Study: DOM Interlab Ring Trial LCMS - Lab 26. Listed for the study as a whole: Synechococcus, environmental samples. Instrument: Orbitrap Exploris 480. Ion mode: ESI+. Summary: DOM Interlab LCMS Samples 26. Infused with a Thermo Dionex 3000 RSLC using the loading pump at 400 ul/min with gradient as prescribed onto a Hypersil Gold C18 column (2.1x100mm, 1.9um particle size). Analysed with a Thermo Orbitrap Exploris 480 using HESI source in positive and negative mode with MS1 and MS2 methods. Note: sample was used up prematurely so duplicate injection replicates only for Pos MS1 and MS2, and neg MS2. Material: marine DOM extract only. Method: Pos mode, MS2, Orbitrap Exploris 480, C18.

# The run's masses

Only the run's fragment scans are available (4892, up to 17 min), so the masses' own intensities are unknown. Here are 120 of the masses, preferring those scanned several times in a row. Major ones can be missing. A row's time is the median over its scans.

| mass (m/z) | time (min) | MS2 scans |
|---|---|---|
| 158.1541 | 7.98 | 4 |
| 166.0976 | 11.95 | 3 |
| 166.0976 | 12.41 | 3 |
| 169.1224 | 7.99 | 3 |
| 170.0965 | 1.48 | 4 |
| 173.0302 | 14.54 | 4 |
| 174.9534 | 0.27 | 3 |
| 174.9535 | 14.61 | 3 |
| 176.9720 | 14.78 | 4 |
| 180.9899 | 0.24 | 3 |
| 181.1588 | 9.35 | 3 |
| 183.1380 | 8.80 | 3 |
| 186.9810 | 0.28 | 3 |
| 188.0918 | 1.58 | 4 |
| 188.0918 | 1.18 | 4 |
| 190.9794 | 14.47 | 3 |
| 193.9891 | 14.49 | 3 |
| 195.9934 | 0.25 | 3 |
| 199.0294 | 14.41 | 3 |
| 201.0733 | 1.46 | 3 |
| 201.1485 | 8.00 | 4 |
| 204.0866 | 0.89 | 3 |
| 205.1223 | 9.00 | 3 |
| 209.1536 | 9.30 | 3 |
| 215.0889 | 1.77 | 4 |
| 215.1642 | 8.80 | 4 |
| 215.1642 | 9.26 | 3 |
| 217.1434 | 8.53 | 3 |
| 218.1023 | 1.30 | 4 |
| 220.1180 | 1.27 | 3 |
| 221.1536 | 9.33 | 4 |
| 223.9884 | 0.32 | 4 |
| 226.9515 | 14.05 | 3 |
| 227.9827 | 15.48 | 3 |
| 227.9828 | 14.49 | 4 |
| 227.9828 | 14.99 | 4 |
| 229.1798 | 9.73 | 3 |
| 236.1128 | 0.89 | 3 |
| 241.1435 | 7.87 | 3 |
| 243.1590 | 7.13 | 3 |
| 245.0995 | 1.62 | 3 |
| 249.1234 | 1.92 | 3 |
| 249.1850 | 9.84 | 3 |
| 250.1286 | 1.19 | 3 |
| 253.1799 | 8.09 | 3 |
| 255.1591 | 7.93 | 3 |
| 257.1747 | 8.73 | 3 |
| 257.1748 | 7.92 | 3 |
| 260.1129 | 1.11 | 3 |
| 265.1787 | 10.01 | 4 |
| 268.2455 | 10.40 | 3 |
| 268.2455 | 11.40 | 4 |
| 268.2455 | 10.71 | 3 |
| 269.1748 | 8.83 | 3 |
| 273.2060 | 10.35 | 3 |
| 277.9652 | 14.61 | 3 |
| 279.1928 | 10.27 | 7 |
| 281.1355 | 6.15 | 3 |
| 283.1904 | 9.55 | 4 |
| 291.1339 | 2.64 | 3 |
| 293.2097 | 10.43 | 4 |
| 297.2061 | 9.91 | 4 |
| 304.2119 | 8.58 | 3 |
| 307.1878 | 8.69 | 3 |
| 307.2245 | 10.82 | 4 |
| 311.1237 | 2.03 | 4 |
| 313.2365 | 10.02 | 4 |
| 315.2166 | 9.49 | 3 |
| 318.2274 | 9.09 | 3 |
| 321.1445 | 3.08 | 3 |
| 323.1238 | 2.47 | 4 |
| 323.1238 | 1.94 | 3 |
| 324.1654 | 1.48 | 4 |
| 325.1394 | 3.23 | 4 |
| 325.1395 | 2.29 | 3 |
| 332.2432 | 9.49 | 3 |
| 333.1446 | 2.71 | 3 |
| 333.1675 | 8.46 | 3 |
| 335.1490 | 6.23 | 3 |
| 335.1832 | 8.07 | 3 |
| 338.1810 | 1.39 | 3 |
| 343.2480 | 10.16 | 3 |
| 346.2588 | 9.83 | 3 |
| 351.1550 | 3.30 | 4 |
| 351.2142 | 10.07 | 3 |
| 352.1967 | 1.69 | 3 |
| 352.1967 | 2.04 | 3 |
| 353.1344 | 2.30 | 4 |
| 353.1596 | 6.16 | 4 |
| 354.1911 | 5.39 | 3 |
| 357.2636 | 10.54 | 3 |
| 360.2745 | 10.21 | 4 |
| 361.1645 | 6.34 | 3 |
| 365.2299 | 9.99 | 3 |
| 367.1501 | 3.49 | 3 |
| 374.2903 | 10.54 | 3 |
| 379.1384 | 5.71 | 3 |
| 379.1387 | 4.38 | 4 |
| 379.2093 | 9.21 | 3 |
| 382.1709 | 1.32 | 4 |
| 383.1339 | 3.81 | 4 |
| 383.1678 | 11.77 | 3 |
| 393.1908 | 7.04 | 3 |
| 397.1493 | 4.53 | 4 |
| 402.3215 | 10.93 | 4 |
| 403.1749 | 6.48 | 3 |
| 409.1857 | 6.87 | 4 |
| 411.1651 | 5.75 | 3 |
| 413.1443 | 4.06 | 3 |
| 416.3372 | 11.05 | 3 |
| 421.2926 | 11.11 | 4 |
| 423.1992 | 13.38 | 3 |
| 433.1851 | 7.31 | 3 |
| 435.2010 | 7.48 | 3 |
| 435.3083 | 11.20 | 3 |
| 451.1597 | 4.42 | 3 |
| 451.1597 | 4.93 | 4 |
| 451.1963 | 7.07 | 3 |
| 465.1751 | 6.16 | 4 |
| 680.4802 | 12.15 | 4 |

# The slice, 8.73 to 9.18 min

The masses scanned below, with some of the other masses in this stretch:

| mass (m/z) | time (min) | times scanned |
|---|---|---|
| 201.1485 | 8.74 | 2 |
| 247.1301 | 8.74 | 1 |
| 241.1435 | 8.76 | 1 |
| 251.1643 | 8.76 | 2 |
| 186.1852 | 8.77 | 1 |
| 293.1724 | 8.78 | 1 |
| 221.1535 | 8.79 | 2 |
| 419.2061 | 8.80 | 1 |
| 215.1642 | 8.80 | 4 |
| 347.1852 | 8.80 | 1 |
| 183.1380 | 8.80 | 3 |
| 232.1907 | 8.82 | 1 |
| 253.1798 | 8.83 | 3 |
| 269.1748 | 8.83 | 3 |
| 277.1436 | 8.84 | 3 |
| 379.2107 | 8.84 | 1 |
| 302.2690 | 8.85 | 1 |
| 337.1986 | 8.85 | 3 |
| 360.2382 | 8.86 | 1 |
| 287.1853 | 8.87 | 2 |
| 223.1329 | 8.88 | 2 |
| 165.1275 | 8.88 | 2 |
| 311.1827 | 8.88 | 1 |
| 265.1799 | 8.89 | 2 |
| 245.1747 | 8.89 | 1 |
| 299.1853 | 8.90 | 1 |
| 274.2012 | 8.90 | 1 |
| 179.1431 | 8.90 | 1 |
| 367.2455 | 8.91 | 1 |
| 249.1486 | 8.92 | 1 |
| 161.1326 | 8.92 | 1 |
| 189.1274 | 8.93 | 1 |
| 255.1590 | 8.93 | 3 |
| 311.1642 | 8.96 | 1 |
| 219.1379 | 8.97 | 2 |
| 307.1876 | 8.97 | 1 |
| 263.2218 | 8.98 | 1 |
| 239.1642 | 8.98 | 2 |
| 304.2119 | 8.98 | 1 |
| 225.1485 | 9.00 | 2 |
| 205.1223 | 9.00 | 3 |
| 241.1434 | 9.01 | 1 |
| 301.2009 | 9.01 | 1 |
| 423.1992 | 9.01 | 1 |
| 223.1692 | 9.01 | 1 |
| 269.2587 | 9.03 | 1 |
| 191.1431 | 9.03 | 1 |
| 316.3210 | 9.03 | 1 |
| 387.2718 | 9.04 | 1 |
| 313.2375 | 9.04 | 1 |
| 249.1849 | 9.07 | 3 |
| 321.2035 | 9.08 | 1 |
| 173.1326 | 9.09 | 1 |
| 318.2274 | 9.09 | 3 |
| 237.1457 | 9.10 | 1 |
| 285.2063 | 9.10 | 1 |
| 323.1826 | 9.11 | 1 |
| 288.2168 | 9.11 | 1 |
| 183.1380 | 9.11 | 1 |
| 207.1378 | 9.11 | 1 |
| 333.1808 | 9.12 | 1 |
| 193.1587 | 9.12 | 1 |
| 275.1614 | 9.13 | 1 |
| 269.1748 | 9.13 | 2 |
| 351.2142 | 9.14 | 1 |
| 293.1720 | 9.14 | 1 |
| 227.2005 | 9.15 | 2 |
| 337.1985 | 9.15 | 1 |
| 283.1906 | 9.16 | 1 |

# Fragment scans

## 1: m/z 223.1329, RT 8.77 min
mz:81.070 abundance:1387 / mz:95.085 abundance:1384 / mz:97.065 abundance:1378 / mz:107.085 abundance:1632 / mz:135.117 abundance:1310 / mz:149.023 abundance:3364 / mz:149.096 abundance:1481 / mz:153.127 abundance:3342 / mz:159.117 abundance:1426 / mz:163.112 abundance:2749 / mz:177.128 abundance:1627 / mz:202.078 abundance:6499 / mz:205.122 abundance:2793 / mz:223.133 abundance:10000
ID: The ion is C13H19O3+. Estimated probability 1.00.
Annotated peaks:
81.070: C6H9+ (C7H10O3 lost)
95.085: C7H11+ (C6H8O3 lost)
97.065: C6H9O+ (C7H10O2 lost)
107.085: C8H11+ (C5H8O3 lost)
135.117: C10H15+ (C3H4O3 lost)
149.096: C10H13O+ (C3H6O2 lost)
153.127: C10H17O+ (C3H2O2 lost)
159.117: C12H15+ (CH2O2 + H2O lost)
163.112: C11H15O+ (C2H4O2 lost)
177.128: C12H17O+ (CH2O2 lost)
205.122: C13H17O2+ (H2O lost)
223.133: C13H19O3+ precursor

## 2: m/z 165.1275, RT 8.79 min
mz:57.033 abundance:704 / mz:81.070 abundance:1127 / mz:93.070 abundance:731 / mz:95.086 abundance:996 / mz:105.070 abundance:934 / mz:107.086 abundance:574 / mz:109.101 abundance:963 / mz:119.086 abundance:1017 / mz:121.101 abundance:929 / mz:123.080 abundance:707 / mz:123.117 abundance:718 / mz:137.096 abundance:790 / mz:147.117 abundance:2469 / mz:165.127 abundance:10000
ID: The ion is C11H17O+. Estimated probability 1.00. Class: Organooxygen compounds. May be an in-source fragment.
Annotated peaks:
57.033: C3H5O+ (C8H12 lost)
81.070: C6H9+ (C5H8O lost)
93.070: C7H9+ (C4H8O lost)
95.086: C7H11+ (C4H6O lost)
105.070: C8H9+ (C3H8O lost)
107.086: C8H11+ (C3H6O lost)
109.101: C8H13+ (C3H4O lost)
119.086: C9H11+ (C2H6O lost)
121.101: C9H13+ (C2H4O lost)
123.080: C8H11O+ (C3H6 lost)
123.117: C9H15+ (C2H2O lost)
137.096: C9H13O+ (C2H4 lost)
147.117: C11H15+ (H2O lost)
165.127: C11H17O+ precursor

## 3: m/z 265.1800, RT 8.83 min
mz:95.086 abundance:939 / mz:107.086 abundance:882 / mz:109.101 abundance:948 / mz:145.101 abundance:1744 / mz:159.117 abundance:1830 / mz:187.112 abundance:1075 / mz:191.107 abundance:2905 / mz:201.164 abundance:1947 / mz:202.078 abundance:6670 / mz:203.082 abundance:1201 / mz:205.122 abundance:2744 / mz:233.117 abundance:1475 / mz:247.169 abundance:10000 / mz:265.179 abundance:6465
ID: Likely formula C16H24O3 ([M+H]+, ion C16H25O3+). Estimated probability 0.85.
Annotated peaks:
95.086: C7H11+ (C9H14O3 lost)
107.086: C8H11+ (C8H14O3 lost)
109.101: C8H13+ (C8H12O3 lost)
145.101: C11H13+ (C5H12O3 lost)
159.117: C12H15+ (C4H10O3 lost)
187.112: C13H15O+
191.107: C12H15O2+ (C4H10O lost)
201.164: C15H21+ (CH2O2 + H2O lost)
205.122: C13H17O2+ (C3H8O lost)
247.169: C16H23O2+ (H2O lost)
265.179: C16H25O3+ precursor

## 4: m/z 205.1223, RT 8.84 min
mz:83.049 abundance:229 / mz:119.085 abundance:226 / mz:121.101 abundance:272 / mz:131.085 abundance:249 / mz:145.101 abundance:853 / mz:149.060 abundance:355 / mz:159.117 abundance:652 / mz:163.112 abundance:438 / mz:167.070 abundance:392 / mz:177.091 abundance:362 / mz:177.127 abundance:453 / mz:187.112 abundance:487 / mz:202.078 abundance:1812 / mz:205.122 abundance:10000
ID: The ion is C13H17O2+. Estimated probability 0.97.
Annotated peaks:
83.049: C5H7O+ (C8H10O lost)
119.085: C9H11+ (C4H6O2 lost)
121.101: C9H13+ (C4H4O2 lost)
131.085: C10H11+ (C3H6O2 lost)
145.101: C11H13+ (C2H4O2 lost)
149.060: C9H9O2+ (C4H8 lost)
159.117: C12H15+ (CH2O2 lost)
163.112: C11H15O+ (C2H2O lost)
177.091: C11H13O2+ (C2H4 lost)
177.127: C12H17O+ (CO lost)
187.112: C13H15O+ (H2O lost)
205.122: C13H17O2+ precursor

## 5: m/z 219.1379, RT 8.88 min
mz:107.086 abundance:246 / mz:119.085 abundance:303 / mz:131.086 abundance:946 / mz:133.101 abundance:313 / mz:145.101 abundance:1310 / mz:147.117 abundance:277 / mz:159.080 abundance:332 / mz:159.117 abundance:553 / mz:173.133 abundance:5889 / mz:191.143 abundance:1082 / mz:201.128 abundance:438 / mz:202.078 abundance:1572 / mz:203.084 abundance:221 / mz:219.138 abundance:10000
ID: The ion is C14H19O2+. Estimated probability 1.00.
Annotated peaks:
107.086: C8H11+ (C6H8O2 lost)
119.085: C9H11+ (C5H8O2 lost)
131.086: C10H11+ (C4H8O2 lost)
133.101: C10H13+ (C4H6O2 lost)
145.101: C11H13+ (C3H6O2 lost)
147.117: C11H15+ (C3H4O2 lost)
159.080: C11H11O+ (C3H8O lost)
159.117: C12H15+ (C2H4O2 lost)
173.133: C13H17+ (CH2O2 lost)
191.143: C13H19O+ (CO lost)
201.128: C14H17O+ (H2O lost)
219.138: C14H19O2+ precursor

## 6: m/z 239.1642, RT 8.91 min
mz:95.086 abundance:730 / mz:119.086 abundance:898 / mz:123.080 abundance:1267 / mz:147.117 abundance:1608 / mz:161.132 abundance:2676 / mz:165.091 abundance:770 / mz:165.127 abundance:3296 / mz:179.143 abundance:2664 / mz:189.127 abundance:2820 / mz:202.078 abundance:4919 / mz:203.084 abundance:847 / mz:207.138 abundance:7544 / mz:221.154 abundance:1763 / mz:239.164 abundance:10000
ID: The ion is C14H23O3+. Estimated probability 1.00.
Annotated peaks:
95.086: C7H11+ (C7H12O3 lost)
119.086: C9H11+ (C5H12O3 lost)
123.080: C8H11O+ (C6H12O2 lost)
147.117: C11H15+ (C3H8O3 lost)
161.132: C12H17+ (C2H6O3 lost)
165.091: C10H13O2+ (C4H10O lost)
165.127: C11H17O+ (C3H6O2 lost)
179.143: C12H19O+ (C2H4O2 lost)
189.127: C13H17O+
207.138: C13H19O2+ (CH4O lost)
221.154: C14H21O2+ (H2O lost)
239.164: C14H23O3+ precursor

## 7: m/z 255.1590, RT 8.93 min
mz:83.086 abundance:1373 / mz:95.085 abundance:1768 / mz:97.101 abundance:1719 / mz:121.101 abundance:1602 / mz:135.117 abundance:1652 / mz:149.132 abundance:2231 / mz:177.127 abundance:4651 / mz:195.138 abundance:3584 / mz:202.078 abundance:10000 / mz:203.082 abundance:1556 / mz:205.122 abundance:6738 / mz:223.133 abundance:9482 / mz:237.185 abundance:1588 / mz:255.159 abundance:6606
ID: The ion is C14H23O4+. May be an in-source fragment. Estimated probability 1.00.
Annotated peaks:
83.086: C6H11+ (C8H12O4 lost)
95.085: C7H11+ (C7H12O4 lost)
97.101: C7H13+ (C7H10O4 lost)
121.101: C9H13+ (C5H10O4 lost)
135.117: C10H15+ (C4H8O4 lost)
149.132: C11H17+ (C3H6O4 lost)
177.127: C12H17O+ (C2H6O3 lost)
195.138: C12H19O2+ (C2H4O2 lost)
205.122: C13H17O2+
223.133: C13H19O3+ (CH4O lost)
255.159: C14H23O4+ precursor

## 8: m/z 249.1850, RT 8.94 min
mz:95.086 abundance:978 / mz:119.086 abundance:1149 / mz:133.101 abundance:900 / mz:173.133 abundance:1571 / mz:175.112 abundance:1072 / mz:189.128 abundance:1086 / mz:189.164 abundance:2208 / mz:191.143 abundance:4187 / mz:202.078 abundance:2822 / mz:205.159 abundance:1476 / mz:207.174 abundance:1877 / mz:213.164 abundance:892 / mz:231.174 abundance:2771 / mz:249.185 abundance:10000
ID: The ion is C16H25O2+. Estimated probability 1.00.
Annotated peaks:
95.086: C7H11+ (C9H14O2 lost)
119.086: C9H11+ (C7H14O2 lost)
133.101: C10H13+ (C6H12O2 lost)
173.133: C13H17+ (C3H8O2 lost)
175.112: C12H15O+ (C4H10O lost)
189.128: C13H17O+ (C3H8O lost)
189.164: C14H21+ (C2H4O2 lost)
191.143: C13H19O+ (C3H6O lost)
205.159: C14H21O+ (C2H4O lost)
207.174: C14H23O+ (C2H2O lost)
213.164: C16H21+ (2 H2O lost)
231.174: C16H23O+ (H2O lost)
249.185: C16H25O2+ precursor

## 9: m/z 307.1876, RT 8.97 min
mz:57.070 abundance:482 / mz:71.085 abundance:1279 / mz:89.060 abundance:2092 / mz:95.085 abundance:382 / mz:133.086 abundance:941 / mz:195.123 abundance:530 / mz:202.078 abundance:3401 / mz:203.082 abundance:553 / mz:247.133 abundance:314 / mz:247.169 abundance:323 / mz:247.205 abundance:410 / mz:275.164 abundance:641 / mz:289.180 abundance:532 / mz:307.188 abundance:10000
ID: Ion formula probably C16H28NaO4+. This scan alone may not settle the call.

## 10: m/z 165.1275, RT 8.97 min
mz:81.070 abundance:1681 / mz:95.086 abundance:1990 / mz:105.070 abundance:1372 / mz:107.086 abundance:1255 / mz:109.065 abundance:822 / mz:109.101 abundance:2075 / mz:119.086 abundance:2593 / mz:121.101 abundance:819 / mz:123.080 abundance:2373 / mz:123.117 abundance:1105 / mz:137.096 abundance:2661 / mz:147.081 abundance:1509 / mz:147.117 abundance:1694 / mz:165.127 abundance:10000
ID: The ion is C11H17O+. Estimated probability 1.00. Class: Organooxygen compounds.
Annotated peaks:
81.070: C6H9+ (C5H8O lost)
95.086: C7H11+ (C4H6O lost)
105.070: C8H9+ (C3H8O lost)
107.086: C8H11+ (C3H6O lost)
109.065: C7H9O+ (C4H8 lost)
109.101: C8H13+ (C3H4O lost)
119.086: C9H11+ (C2H6O lost)
121.101: C9H13+ (C2H4O lost)
123.080: C8H11O+ (C3H6 lost)
123.117: C9H15+ (C2H2O lost)
137.096: C9H13O+ (C2H4 lost)
147.117: C11H15+ (H2O lost)
165.127: C11H17O+ precursor

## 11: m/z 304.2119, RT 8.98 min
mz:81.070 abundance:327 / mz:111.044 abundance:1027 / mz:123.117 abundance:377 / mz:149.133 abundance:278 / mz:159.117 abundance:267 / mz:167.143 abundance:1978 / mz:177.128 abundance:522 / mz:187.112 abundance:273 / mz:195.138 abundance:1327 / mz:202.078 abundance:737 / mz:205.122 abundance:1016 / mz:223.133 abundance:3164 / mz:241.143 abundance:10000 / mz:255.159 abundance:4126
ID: The ion is C15H30NO5+. Estimated probability 1.00.
Annotated peaks:
111.044: C6H7O2+
167.143: C11H19O+ (C4H11NO4 lost)
177.128: C12H17O+
195.138: C12H19O2+
205.122: C13H17O2+
223.133: C13H19O3+
241.143: C13H21O4+
255.159: C14H23O4+

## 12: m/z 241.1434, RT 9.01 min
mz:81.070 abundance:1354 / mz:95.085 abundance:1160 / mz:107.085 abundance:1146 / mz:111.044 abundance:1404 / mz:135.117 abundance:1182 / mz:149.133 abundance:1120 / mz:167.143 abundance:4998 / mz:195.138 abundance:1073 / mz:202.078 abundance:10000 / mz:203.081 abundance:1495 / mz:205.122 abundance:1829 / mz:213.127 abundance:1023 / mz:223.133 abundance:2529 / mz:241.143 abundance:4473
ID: The ion is C13H21O4+. May be an in-source fragment. Estimated probability 0.97.
Annotated peaks:
81.070: C6H9+ (C7H12O4 lost)
95.085: C7H11+ (C6H10O4 lost)
107.085: C8H11+ (C5H10O4 lost)
111.044: C6H7O2+ (C7H14O2 lost)
135.117: C10H15+ (C3H6O4 lost)
149.133: C11H17+ (C2H4O4 lost)
167.143: C11H19O+ (C2H2O3 lost)
195.138: C12H19O2+ (CH2O2 lost)
205.122: C13H17O2+ (2 H2O lost)
223.133: C13H19O3+ (H2O lost)
241.143: C13H21O4+ precursor

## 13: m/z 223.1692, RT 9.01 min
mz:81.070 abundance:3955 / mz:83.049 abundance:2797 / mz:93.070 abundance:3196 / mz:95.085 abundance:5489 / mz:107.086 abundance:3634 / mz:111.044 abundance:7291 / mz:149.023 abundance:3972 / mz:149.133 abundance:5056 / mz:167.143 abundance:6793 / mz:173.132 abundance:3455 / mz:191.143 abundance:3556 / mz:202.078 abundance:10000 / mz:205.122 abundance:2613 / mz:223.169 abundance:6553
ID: The ion is C14H23O2+. Estimated probability 1.00.
Annotated peaks:
81.070: C6H9+ (C8H14O2 lost)
83.049: C5H7O+ (C9H16O lost)
93.070: C7H9+ (C7H14O2 lost)
95.085: C7H11+ (C7H12O2 lost)
107.086: C8H11+ (C6H12O2 lost)
111.044: C6H7O2+ (C8H16 lost)
149.133: C11H17+ (C3H6O2 lost)
167.143: C11H19O+ (C3H4O lost)
173.132: C13H17+
191.143: C13H19O+ (CH4O lost)
223.169: C14H23O2+ precursor

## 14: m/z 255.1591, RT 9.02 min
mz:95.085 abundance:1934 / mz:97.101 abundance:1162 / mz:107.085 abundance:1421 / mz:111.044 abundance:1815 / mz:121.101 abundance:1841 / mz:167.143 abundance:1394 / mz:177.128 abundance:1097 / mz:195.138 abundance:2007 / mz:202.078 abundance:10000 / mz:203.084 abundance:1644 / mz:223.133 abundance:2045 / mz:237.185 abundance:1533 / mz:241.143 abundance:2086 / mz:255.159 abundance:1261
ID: The ion is C14H23O4+. May be an in-source fragment. Estimated probability 0.98.
Annotated peaks:
95.085: C7H11+ (C7H12O4 lost)
97.101: C7H13+ (C7H10O4 lost)
107.085: C8H11+ (C6H12O4 lost)
111.044: C6H7O2+ (C8H16O2 lost)
121.101: C9H13+ (C5H10O4 lost)
167.143: C11H19O+ (C3H4O3 lost)
177.128: C12H17O+ (C2H6O3 lost)
195.138: C12H19O2+ (C2H4O2 lost)
223.133: C13H19O3+ (CH4O lost)
241.143: C13H21O4+ (CH2 lost)
255.159: C14H23O4+ precursor

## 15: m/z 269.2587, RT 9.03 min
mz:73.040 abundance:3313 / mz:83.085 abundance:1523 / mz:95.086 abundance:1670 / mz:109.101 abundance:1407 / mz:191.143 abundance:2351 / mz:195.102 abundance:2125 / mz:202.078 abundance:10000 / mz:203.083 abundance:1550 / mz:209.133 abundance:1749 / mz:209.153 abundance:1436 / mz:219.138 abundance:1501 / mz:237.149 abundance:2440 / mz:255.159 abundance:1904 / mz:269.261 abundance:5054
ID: Fragments with one fitting formula: 109.101 C8H13+, 95.086 C7H11+, 83.085 C6H11+, 73.040 C2H5N2O+.

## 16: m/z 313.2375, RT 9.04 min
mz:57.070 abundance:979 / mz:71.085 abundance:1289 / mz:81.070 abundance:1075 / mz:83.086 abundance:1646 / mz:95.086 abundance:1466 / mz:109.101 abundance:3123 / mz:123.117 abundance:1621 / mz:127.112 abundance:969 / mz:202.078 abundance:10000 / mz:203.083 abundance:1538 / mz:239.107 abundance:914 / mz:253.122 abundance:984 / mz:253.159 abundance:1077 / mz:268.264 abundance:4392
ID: Likely formula C18H32O4 ([M+H]+, ion C18H33O4+).

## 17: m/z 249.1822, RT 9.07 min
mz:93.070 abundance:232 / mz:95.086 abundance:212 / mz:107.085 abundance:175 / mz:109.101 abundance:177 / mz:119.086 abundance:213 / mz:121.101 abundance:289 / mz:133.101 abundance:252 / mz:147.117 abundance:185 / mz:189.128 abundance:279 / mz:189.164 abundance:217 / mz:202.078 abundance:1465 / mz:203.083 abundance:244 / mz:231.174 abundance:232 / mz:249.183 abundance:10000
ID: The ion is C14H26NaO2+. This ion alone may not settle the call.

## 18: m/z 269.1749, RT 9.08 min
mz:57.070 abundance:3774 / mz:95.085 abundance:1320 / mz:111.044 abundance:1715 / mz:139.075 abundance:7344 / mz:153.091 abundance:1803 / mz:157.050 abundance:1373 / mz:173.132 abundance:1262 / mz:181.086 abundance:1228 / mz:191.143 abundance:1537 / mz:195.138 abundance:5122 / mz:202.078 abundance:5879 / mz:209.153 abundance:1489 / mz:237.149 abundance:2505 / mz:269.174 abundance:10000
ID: The ion is C15H25O4+. Estimated probability 0.99.
Annotated peaks:
57.070: C4H9+
95.085: C7H11+ (C8H14O4 lost)
111.044: C6H7O2+ (C9H18O2 lost)
139.075: C8H11O2+ (C7H14O2 lost)
153.091: C9H13O2+ (C6H12O2 lost)
157.050: C7H9O4+ (C8H16 lost)
173.132: C13H17+
181.086: C10H13O3+ (C5H12O lost)
191.143: C13H19O+ (C2H6O3 lost)
195.138: C12H19O2+ (C3H6O2 lost)
209.153: C13H21O2+ (C2H4O2 lost)
237.149: C14H21O3+ (CH4O lost)
269.174: C15H25O4+ precursor

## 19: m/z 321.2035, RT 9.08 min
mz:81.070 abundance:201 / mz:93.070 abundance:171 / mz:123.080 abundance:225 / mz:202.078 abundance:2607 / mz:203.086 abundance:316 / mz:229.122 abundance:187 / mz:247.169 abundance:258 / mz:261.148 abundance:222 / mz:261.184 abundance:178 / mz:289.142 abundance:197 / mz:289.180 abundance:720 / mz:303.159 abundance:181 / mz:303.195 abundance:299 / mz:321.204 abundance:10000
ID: Fragments with one fitting formula: 123.080 C8H11O+, 93.070 C7H9+, 81.070 C6H9+.

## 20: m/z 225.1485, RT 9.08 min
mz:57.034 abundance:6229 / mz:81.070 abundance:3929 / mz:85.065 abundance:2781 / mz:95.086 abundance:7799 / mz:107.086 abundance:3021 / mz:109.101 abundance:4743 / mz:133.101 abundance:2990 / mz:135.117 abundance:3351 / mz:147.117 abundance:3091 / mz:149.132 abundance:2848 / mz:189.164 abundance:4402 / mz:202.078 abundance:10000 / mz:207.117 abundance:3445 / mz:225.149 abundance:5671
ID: Likely formula C13H20O3 ([M+H]+, ion C13H21O3+). Estimated probability 0.84.
Annotated peaks:
57.034: C3H5O+ (C10H16O2 lost)
81.070: C6H9+ (C7H12O3 lost)
85.065: C5H9O+ (C8H12O2 lost)
95.086: C7H11+ (C6H10O3 lost)
107.086: C8H11+ (C5H10O3 lost)
109.101: C8H13+ (C5H8O3 lost)
133.101: C10H13+ (C3H8O3 lost)
135.117: C10H15+ (C3H6O3 lost)
147.117: C11H15+ (C2H6O3 lost)
149.132: C11H17+ (C2H4O3 lost)
225.149: C13H21O3+ precursor
Possible structures for C13H20O3 [M+H]+ (probability):
Methyl jasmonate, CCC=CCC1C(=O)CCC1CC(=O)OC, p=0.16
something else, p=0.84

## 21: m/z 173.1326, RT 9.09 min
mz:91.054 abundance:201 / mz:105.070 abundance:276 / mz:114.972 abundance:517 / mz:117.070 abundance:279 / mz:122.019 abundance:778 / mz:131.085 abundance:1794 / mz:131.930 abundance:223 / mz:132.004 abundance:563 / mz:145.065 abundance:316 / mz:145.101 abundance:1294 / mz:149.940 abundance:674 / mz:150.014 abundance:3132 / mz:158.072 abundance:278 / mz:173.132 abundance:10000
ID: The ion is C13H17+.

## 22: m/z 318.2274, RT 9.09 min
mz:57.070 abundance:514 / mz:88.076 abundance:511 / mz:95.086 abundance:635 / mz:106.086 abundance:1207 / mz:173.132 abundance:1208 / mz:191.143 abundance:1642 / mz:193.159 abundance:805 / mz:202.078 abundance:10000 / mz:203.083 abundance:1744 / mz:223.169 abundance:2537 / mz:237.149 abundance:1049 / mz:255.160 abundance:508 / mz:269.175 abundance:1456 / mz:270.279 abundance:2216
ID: Ion formula probably C16H32NO5+.

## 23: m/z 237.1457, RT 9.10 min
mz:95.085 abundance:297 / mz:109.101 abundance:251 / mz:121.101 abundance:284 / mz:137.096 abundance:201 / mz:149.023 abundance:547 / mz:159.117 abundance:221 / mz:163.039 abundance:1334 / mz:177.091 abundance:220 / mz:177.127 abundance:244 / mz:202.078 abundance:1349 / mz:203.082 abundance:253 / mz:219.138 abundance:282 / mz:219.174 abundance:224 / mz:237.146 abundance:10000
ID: The ion is C12H22NaO3+. This ion alone may not settle the call.

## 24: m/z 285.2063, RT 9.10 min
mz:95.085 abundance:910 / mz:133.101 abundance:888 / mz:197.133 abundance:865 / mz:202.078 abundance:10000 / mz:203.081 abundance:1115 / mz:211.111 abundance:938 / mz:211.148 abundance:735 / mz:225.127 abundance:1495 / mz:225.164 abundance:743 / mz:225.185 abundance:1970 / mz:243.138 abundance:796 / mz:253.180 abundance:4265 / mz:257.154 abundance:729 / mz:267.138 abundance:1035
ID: Likely formula C16H28O4 ([M+H]+, ion C16H29O4+).

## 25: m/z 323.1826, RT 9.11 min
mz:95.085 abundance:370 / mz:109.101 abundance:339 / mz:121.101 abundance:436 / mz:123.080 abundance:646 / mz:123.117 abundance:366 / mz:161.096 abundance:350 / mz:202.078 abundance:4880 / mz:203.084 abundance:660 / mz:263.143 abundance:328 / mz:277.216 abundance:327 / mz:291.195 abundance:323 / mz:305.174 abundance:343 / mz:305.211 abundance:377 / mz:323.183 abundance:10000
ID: Ion formula probably C16H28NaO5+. This ion alone may not settle the call.

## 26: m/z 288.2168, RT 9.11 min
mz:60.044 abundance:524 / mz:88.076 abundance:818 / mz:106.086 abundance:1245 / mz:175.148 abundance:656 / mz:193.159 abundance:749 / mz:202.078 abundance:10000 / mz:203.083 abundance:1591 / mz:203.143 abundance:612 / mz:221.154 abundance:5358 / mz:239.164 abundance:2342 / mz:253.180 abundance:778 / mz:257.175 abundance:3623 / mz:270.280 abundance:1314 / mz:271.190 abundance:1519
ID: Likely formula C15H26O4 ([M+NH4]+, ion C15H30NO4+). Estimated probability 0.98.
Annotated peaks:
175.148: C13H19+
193.159: C13H21O+
203.143: C14H19O+
221.154: C14H21O2+
239.164: C14H23O3+
253.180: C15H25O3+ (H2O + NH3 lost)
257.175: C14H25O4+ (CH5N lost)
271.190: C15H27O4+ (NH3 lost)
Possible structures for C15H26O4 [M+NH4]+ (probability):
methyl 9-(4-methyl-5-oxooxolan-2-yl)nonanoate, COC(=O)CCCCCCCCC1CC(C)C(=O)O1, p=0.17
something else, p=0.83

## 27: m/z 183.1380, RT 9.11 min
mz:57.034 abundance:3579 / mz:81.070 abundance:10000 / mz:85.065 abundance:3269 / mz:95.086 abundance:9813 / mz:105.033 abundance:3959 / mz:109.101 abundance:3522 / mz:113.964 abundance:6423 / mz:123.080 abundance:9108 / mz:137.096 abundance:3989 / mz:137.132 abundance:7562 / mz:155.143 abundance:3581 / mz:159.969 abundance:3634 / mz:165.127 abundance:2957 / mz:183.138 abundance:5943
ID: Likely formula C11H18O2 ([M+H]+, ion C11H19O2+). Estimated probability 0.86.
Annotated peaks:
57.034: C3H5O+ (C8H14O lost)
81.070: C6H9+ (C5H10O2 lost)
85.065: C5H9O+ (C6H10O lost)
95.086: C7H11+ (C4H8O2 lost)
109.101: C8H13+ (C3H6O2 lost)
123.080: C8H11O+ (C3H8O lost)
137.096: C9H13O+ (C2H6O lost)
137.132: C10H17+ (CH2O2 lost)
155.143: C10H19O+ (CO lost)
165.127: C11H17O+ (H2O lost)
183.138: C11H19O2+ precursor

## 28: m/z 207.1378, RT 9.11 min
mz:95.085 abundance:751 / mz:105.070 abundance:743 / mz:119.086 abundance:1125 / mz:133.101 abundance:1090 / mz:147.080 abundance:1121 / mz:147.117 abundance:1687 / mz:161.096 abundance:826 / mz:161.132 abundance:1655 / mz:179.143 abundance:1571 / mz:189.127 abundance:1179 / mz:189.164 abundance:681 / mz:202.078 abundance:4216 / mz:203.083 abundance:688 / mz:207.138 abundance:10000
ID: The ion is C13H19O2+. Estimated probability 0.99.
Annotated peaks:
95.085: C7H11+ (C6H8O2 lost)
105.070: C8H9+ (C5H10O2 lost)
119.086: C9H11+ (C4H8O2 lost)
133.101: C10H13+ (C3H6O2 lost)
147.080: C10H11O+ (C3H8O lost)
147.117: C11H15+ (C2H4O2 lost)
161.096: C11H13O+ (C2H6O lost)
161.132: C12H17+ (CH2O2 lost)
179.143: C12H19O+ (CO lost)
189.127: C13H17O+ (H2O lost)
207.138: C13H19O2+ precursor

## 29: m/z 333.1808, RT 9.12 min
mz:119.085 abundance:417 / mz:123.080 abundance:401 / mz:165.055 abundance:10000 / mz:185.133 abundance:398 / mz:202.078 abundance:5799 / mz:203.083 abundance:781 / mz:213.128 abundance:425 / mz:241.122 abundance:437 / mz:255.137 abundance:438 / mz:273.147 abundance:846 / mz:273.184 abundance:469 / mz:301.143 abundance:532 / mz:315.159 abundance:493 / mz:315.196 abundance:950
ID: [M+H]+ of C18H24N2O4; probably Isoxaben, CCC(C)(CC)c1cc(NC(=O)c2c(OC)cccc2OC)on1 or a near isomer. Estimated probability 0.80.
Annotated peaks:
119.085: C9H11+
123.080: C8H11O+
165.055: C9H9O3+ (C9H16N2O lost)
213.128: C15H17O+ (C3H8N2O3 lost)
241.122: C16H17O2+ (C2H8N2O2 lost)
255.137: C17H19O2+ (CH6N2O2 lost)
Possible structures for C18H24N2O4 [M+H]+ (probability):
Isoxaben, CCC(C)(CC)c1cc(NC(=O)c2c(OC)cccc2OC)on1, p=0.17
something else, p=0.83

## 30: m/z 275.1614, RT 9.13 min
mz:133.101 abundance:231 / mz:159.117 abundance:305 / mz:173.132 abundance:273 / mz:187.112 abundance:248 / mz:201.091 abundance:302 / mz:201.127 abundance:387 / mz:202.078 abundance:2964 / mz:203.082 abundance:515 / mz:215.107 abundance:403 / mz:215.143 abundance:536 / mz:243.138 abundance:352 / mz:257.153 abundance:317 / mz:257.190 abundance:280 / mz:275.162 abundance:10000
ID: The ion is C15H24NaO3+. This ion alone may not settle the call.

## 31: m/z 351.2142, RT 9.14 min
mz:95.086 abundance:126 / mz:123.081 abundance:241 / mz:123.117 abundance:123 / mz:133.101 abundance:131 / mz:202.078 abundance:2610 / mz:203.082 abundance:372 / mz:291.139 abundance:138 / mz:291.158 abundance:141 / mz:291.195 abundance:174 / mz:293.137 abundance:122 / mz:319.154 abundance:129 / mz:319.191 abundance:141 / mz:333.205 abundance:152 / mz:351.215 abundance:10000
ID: Ion formula probably C18H32NaO5+.

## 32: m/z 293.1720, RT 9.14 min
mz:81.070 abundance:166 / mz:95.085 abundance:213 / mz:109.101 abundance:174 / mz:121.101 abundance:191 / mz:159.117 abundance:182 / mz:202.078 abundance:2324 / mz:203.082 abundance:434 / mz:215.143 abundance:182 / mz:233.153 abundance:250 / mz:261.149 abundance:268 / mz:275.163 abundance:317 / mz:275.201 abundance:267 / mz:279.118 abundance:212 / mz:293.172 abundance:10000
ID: Comes out with scan 26, and together they fit one molecule, C15H26O4, as [M+NH4]+ there and [M+Na]+ here. So this ion is probably C15H26NaO4+.

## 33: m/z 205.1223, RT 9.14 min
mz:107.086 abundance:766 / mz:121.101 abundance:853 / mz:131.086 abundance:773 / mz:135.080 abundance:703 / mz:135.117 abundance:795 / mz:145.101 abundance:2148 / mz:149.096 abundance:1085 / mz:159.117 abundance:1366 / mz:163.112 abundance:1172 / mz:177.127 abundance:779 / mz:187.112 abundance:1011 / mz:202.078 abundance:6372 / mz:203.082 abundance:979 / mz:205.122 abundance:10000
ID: The ion is C13H17O2+. Estimated probability 0.98.
Annotated peaks:
107.086: C8H11+ (C5H6O2 lost)
121.101: C9H13+ (C4H4O2 lost)
131.086: C10H11+ (C3H6O2 lost)
135.080: C9H11O+ (C4H6O lost)
135.117: C10H15+ (C3H2O2 lost)
145.101: C11H13+ (C2H4O2 lost)
149.096: C10H13O+ (C3H4O lost)
159.117: C12H15+ (CH2O2 lost)
163.112: C11H15O+ (C2H2O lost)
177.127: C12H17O+ (CO lost)
187.112: C13H15O+ (H2O lost)
205.122: C13H17O2+ precursor

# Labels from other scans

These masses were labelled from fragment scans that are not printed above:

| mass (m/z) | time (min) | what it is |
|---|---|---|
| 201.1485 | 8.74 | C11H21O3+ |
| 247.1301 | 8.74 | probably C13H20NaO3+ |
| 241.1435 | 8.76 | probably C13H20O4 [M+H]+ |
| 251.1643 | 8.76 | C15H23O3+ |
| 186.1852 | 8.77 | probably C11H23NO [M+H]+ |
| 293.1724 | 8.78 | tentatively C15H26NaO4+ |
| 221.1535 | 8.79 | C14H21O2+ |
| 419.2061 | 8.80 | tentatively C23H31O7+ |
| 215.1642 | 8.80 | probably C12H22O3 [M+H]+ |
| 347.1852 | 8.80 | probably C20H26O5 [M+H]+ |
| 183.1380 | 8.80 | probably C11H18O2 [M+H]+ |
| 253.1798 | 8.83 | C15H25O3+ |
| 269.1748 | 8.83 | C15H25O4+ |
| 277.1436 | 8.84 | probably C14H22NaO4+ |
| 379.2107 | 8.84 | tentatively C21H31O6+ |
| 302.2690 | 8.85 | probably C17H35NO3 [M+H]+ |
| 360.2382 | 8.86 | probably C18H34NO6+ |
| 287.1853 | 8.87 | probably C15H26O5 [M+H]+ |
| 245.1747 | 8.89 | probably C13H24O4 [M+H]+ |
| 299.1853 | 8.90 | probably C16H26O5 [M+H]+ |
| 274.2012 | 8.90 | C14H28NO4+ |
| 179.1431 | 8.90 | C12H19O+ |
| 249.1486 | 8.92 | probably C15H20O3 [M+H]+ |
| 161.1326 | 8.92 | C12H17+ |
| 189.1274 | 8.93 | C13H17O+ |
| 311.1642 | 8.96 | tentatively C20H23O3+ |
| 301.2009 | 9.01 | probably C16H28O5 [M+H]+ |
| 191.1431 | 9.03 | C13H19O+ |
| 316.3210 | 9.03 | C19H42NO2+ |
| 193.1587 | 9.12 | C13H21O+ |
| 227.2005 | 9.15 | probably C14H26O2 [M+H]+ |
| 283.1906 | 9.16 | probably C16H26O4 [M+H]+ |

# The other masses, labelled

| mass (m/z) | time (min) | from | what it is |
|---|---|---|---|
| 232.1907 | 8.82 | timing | probably [M+NH4]+ of the molecule that gives 215.1642 (C12H22O3) |
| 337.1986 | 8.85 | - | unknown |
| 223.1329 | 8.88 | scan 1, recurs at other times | C13H19O3+ (perhaps background, or a peak's tail) |
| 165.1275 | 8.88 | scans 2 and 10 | C11H17O+ |
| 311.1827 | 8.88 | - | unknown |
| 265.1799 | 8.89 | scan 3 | probably C16H24O3 [M+H]+ |
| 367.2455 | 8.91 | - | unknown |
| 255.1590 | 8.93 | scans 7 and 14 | C14H23O4+ |
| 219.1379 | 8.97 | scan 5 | C14H19O2+ |
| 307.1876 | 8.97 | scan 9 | tentatively C16H28NaO4+ |
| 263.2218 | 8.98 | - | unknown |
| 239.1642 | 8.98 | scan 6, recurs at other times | C14H23O3+ (perhaps background, or a peak's tail) |
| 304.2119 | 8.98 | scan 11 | C15H30NO5+ |
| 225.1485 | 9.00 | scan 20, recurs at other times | probably C13H20O3 [M+H]+ (perhaps background, or a peak's tail) |
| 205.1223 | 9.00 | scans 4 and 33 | C13H17O2+ |
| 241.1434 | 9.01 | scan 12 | C13H21O4+ |
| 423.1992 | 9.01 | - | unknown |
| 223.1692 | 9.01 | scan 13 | C14H23O2+ |
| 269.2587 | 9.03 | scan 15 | unknown |
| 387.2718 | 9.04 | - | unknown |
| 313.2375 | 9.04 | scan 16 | probably C18H32O4 [M+H]+ |
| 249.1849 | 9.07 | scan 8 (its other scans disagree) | C16H25O2+ |
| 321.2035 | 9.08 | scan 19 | unknown |
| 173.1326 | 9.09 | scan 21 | probably C13H17+ |
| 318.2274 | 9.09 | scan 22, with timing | probably [M+NH4]+ of the molecule that gives 301.2009 (C16H28O5) |
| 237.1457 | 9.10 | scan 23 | probably C12H22NaO3+ |
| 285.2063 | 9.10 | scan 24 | probably C16H28O4 [M+H]+ |
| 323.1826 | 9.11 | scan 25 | tentatively C16H28NaO5+ |
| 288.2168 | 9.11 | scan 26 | probably C15H26O4 [M+NH4]+ |
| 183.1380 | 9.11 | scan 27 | probably C11H18O2 [M+H]+ |
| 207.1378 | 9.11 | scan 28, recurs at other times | C13H19O2+ (perhaps background, or a peak's tail) |
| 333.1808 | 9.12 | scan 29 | likely Isoxaben or an isomer, C18H24N2O4 [M+H]+ |
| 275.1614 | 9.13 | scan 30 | probably C15H24NaO3+ |
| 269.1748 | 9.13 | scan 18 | C15H25O4+ |
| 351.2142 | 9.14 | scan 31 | tentatively C18H32NaO5+ |
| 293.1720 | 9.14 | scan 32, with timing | probably [M+Na]+ of the molecule that gives 288.2168 (C15H26O4) |
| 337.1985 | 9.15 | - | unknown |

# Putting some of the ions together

- At 8.80 min, 2 masses probably come from one molecule, C12H22O3: 215.1642 [M+H]+ and 232.1907 [M+NH4]+.
- At 9.01 min, 2 masses probably come from one molecule, C16H28O5: 301.2009 [M+H]+ and 318.2274 [M+NH4]+.
- At 9.11 min, 2 masses probably come from one molecule, C15H26O4: 288.2168 [M+NH4]+ and 293.1720 [M+Na]+.